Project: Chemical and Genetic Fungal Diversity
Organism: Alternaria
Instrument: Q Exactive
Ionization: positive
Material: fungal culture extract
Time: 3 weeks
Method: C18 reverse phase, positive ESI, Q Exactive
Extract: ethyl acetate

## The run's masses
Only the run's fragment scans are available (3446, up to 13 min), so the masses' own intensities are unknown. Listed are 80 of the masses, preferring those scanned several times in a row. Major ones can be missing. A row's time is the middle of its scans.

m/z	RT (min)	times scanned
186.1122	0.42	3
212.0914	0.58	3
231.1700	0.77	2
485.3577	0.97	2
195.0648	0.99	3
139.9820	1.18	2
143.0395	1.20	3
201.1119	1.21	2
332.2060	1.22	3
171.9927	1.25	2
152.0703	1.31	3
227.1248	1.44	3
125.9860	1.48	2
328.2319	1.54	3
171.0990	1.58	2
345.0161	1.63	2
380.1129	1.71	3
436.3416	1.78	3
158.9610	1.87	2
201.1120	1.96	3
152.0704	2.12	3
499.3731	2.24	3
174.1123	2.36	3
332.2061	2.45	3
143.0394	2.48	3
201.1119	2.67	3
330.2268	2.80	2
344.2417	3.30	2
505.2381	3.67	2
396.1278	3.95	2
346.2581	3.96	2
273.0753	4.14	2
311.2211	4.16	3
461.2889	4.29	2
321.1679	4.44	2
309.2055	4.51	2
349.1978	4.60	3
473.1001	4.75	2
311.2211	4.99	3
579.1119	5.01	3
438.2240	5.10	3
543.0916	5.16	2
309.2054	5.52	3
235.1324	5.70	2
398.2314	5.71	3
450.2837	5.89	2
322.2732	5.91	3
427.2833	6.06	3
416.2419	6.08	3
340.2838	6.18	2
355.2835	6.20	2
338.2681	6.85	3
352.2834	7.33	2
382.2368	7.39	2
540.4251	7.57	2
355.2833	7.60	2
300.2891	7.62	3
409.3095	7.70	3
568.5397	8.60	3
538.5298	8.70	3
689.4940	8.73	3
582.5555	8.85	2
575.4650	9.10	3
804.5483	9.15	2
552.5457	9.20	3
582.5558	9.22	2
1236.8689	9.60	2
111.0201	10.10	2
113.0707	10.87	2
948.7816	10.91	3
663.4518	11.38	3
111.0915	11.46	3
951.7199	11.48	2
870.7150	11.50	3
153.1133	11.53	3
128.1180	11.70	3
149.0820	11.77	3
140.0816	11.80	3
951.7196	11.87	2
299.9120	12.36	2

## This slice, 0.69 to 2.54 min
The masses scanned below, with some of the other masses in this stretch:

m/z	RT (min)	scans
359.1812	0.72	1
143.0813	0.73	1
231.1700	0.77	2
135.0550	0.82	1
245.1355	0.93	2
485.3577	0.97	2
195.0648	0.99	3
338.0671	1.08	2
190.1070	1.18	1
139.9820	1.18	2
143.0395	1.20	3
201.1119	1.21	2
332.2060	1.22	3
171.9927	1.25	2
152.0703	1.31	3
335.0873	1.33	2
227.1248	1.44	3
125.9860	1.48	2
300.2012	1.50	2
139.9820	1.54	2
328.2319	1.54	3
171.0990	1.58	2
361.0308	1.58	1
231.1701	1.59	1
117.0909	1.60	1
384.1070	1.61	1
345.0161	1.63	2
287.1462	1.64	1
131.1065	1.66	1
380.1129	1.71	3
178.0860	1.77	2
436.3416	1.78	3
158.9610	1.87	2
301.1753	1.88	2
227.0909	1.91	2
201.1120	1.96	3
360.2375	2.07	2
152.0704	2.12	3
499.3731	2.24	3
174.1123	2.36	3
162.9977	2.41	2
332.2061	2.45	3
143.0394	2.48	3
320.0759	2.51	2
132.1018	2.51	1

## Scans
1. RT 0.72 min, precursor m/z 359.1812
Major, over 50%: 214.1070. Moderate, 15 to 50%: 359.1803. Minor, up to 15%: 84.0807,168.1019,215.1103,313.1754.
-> Ranked ion formulas (unconfirmed): C16H27N2O7+ 0.65. The first would be C16H26N2O7 as [M+H]+. If C16H27N2O7+: assigned ions: 313.1754 C15H25N2O5+, 214.1070 C10H16NO4+, 168.1019 C9H14NO2+, 84.0807 C5H10N+.

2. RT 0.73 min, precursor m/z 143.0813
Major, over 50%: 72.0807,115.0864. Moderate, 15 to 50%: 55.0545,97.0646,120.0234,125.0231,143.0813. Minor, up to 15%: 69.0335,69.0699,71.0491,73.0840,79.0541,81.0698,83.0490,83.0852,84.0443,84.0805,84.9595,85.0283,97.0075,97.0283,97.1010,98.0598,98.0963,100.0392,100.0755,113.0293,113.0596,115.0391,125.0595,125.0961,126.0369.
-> Ion C6H11N2O2+, likely [M+H]+ of C6H10N2O2; structure open. (p = 0.98).
Ranked candidates for C6H10N2O2 [M+H]+:
  0.24 AC1LGXVR, CC(C)C1NC(=O)NC1=O
  0.76 not listed
Assigned peaks:
  55.0545: C4H7+ (C2H4N2O2 lost)
  69.0699: C5H9+ (CH2N2O2 lost)
  72.0807: C4H10N+ (C2HNO2 lost)
  83.0490: C5H7O+ (CH4N2O lost)
  84.0443: C4H6NO+ (C2H5NO lost)
  85.0283: C4H5O2+ (C2H6N2 lost)
  97.0283: C5H5O2+ (CH6N2 lost)
  98.0598: C5H8NO+ (CH3NO lost)
  100.0392: C4H6NO2+ (C2H5N lost)
  100.0755: C5H10NO+ (HNCO lost)
  115.0864: C5H11N2O+ (CO lost)
  143.0813: precursor

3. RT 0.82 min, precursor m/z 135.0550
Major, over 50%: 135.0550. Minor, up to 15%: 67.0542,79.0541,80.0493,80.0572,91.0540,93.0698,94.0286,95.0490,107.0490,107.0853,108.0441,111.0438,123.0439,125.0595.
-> Ion C7H7N2O+, likely [M+H]+ of C7H6N2O; structure open.

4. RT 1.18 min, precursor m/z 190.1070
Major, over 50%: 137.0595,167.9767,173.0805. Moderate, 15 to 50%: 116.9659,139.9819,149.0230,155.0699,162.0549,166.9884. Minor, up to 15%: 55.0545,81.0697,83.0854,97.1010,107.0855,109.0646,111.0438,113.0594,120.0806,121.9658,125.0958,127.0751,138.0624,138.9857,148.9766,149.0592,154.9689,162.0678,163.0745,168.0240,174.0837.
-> Ion C8H16NO4+, likely [M+NH4]+ of C8H12O4; structure open. (p = 0.95).
Assigned peaks:
  81.0697: C6H9+
  83.0854: C6H11+
  97.1010: C7H13+ (CH3NO4 lost)
  109.0646: C7H9O+
  111.0438: C6H7O2+
  113.0594: C6H9O2+ (C2H7NO2 lost)
  127.0751: C7H11O2+ (CH5NO2 lost)
  137.0595: C8H9O2+ (2 H2O + NH3 lost)
  155.0699: C8H11O3+ (H2O + NH3 lost)
  173.0805: C8H13O4+ (NH3 lost)

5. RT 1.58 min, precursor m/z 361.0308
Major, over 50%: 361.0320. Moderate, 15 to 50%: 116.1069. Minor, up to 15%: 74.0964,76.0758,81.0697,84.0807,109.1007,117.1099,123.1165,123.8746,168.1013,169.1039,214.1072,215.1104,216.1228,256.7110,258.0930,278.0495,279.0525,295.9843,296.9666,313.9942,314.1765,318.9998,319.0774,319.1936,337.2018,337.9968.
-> Small ions: 123.1165 C9H15+, 116.1069 C6H14NO+, 109.1007 C8H13+, 84.0807 C5H10N+, 81.0697 C6H9+, 76.0758 C3H10NO+, 74.0964 C4H12N+. Commonly read as 84.0807 (lysine or pipecolate immonium), though other structures fit.

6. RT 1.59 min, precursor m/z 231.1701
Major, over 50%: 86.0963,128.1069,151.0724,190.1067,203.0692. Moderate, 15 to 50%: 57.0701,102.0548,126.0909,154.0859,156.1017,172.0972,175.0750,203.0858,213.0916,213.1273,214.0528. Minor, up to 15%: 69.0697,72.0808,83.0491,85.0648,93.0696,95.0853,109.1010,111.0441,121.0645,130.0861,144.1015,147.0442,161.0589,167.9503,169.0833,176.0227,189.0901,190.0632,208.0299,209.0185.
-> Ion C11H23N2O3+, likely [M+H]+ of C11H22N2O3; structure open. This scan alone may not settle the call. (p = 0.72).
Assigned peaks:
  57.0701: C4H9+
  69.0697: C5H9+
  72.0808: C4H10N+
  83.0491: C5H7O+
  85.0648: C5H9O+
  86.0963: C5H12N+
  93.0696: C7H9+
  95.0853: C7H11+
  102.0548: C4H8NO2+
  109.1010: C8H13+
  111.0441: C6H7O2+
  121.0645: C8H9O+
  126.0909: C7H12NO+
  128.1069: C7H14NO+
  130.0861: C6H12NO2+
  144.1015: C7H14NO2+ (C4H9NO lost)
  154.0859: C8H12NO2+
  156.1017: C8H14NO2+ (C3H9NO lost)
  172.0972: C8H14NO3+ (C3H9N lost)

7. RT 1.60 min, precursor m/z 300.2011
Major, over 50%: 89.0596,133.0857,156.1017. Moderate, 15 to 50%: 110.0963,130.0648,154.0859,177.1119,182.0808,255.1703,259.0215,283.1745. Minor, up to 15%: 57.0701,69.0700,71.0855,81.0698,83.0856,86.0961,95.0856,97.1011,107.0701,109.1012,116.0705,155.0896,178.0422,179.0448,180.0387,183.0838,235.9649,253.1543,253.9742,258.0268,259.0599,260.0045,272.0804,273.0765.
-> Ion formula probably C12H30NO7+. (p = 0.86).
Assigned peaks:
  57.0701: C4H9+
  69.0700: C5H9+
  71.0855: C5H11+
  81.0698: C6H9+
  83.0856: C6H11+
  89.0596: C4H9O2+
  95.0856: C7H11+
  97.1011: C7H13+
  107.0701: C4H11O3+
  109.1012: C8H13+
  133.0857: C6H13O3+
  154.0859: C8H12NO2+
  156.1017: C8H14NO2+
  283.1745: C12H27O7+ (NH3 lost)

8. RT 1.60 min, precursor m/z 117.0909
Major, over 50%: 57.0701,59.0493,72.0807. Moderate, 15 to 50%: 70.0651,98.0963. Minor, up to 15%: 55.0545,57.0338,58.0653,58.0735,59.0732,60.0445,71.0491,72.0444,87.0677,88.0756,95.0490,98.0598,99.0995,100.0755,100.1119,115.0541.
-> The ion at 59.0493 would be the monomer if this is a proton-bound dimer. Mass differences fit C2H4O2 to 57.0701. Small ions: 88.0756 C4H10NO+, 72.0807 C4H10N+, 72.0444 C3H6NO+, 71.0491 C4H7O+, 70.0651 C4H8N+, 60.0445 C2H6NO+, 59.0493 C3H7O+, 58.0653 C3H8N+, 57.0701 C4H9+, 57.0338 C3H5O+, 55.0545 C4H7+. Commonly read as 70.0651 (proline immonium), though other structures fit.

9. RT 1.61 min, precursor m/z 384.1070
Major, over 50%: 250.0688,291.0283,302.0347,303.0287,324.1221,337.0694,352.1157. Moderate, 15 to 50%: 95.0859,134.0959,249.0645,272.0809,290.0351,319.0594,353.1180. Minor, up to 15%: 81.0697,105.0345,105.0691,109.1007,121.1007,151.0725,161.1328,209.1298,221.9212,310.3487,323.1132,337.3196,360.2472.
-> Small ions: 134.0959 C9H12N+, 109.1007 C8H13+, 95.0859 C7H11+, 81.0697 C6H9+.

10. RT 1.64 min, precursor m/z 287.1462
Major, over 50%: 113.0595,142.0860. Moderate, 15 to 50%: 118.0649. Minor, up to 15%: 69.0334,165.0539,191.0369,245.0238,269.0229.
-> Small ions: 142.0860 C7H12NO2+, 118.0649 C8H8N+, 69.0334 C4H5O+.

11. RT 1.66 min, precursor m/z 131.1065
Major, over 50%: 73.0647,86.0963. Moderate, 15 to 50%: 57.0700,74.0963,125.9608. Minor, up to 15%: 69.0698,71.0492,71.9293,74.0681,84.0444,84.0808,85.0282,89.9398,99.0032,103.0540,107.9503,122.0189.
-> Small ions: 86.0963 C5H12N+, 84.0808 C5H10N+, 74.0963 C4H12N+, 73.0647 C4H9O+, 71.0492 C4H7O+, 69.0698 C5H9+, 57.0700 C4H9+. Commonly read as 86.0963 (leucine or isoleucine immonium), though other structures fit.

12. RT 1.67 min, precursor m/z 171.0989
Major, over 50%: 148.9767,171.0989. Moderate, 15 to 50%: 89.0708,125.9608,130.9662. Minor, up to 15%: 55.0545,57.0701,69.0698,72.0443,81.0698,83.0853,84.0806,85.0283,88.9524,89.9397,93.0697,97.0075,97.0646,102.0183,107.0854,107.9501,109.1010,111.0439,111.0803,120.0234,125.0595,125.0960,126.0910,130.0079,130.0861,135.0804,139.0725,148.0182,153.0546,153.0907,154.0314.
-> Ion formula probably C5H11N6O+. This spectrum alone may not be enough to confirm it.

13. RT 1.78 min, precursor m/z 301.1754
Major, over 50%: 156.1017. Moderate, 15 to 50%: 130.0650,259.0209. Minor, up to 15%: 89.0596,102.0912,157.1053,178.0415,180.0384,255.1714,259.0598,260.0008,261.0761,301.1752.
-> Ion formula probably C14H25N2O5+. This spectrum alone may not be enough to confirm it. (p = 0.60).
Assigned peaks:
  102.0912: C5H12NO+
  130.0650: C9H8N+
  156.1017: C8H14NO2+
  301.1752: precursor

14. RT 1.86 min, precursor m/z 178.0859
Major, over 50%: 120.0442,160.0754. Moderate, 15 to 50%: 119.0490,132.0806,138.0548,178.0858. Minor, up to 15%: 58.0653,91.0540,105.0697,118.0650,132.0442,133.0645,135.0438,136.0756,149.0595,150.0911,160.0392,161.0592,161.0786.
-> Ion C10H12NO2+, likely [M+H]+ of C10H11NO2; structure open. This scan alone may not settle the call. (p = 0.78).
Assigned peaks:
  58.0653: C3H8N+
  91.0540: C7H7+ (C3H5NO2 lost)
  118.0650: C8H8N+ (C2H4O2 lost)
  119.0490: C8H7O+ (C2H5NO lost)
  120.0442: C7H6NO+ (C3H6O lost)
  132.0442: C8H6NO+ (C2H6O lost)
  132.0806: C9H10N+ (CH2O2 lost)
  133.0645: C9H9O+ (CH3NO lost)
  138.0548: C7H8NO2+ (C3H4 lost)
  149.0595: C9H9O2+ (CH3N lost)
  150.0911: C9H12NO+ (CO lost)
  160.0754: C10H10NO+ (H2O lost)
  161.0592: C10H9O2+ (NH3 lost)
  178.0858: precursor

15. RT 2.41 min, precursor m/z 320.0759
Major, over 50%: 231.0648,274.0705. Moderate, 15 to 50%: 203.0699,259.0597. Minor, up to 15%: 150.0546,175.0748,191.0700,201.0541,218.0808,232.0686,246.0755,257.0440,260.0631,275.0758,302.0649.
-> Ion C15H14NO7+, likely [M+H]+ of C15H13NO7; structure open. (p = 0.96).
Assigned peaks:
  175.0748: C11H11O2+
  203.0699: C12H11O3+
  218.0808: C12H12NO3+
  231.0648: C13H11O4+ (C2H3NO3 lost)
  246.0755: C13H12NO4+ (C2H2O3 lost)
  257.0440: C14H9O5+ (CH5NO2 lost)
  259.0597: C14H11O5+ (CH3NO2 lost)
  274.0705: C14H12NO5+ (CH2O2 lost)
  302.0649: C15H12NO6+ (H2O lost)

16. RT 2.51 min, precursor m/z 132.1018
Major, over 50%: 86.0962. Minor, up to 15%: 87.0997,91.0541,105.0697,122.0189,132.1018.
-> Ion C6H14NO2+, likely [M+H]+ of C6H13NO2; structure open. (p = 1.00). Class: Carboxylic acids and derivatives.
Ranked candidates for C6H13NO2 [M+H]+:
  0.15 Leucine, CC(C)CC(N)C(=O)O
  0.04 Isoleucine, CCC(C)C(N)C(=O)O
  0.04 Norleucine, CCCCC(N)C(=O)O
  0.77 not listed
Assigned peaks:
  86.0962: C5H12N+ (CH2O2 lost)
  132.1018: precursor

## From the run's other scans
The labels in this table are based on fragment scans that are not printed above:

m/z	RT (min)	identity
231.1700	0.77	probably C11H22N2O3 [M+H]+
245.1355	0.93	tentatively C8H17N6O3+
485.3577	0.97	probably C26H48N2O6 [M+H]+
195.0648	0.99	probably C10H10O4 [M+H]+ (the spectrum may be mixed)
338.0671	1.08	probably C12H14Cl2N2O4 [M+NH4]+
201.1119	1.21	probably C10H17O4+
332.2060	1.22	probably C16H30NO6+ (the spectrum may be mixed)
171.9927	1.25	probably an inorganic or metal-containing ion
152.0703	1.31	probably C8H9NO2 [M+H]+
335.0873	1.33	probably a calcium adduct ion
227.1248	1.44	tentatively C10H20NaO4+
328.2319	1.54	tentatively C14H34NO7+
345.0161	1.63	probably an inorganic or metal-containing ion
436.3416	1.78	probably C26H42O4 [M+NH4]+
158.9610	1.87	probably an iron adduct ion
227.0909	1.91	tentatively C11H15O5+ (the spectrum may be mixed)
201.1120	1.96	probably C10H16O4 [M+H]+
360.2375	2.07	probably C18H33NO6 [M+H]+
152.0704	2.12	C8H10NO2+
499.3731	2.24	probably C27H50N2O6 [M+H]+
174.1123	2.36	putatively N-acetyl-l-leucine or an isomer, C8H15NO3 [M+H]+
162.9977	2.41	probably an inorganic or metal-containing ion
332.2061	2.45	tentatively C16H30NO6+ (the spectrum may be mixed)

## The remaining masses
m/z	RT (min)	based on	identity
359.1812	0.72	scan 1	unknown
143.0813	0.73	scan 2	probably C6H10N2O2 [M+H]+
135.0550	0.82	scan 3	probably C7H6N2O [M+H]+
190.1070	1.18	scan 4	probably C8H12O4 [M+NH4]+
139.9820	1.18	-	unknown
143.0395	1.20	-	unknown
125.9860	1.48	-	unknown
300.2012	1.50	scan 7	tentatively C12H30NO7+
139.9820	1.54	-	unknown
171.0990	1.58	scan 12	tentatively C5H11N6O+
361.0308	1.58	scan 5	unknown
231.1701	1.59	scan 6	probably C11H22N2O3 [M+H]+
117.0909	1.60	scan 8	unknown
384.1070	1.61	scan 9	unknown
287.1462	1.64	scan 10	unknown
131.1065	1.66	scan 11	unknown
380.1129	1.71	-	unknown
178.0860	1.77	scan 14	probably C10H11NO2 [M+H]+
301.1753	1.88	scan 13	tentatively C14H25N2O5+
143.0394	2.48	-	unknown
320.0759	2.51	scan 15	probably C15H13NO7 [M+H]+
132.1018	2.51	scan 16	probably C6H13NO2 [M+H]+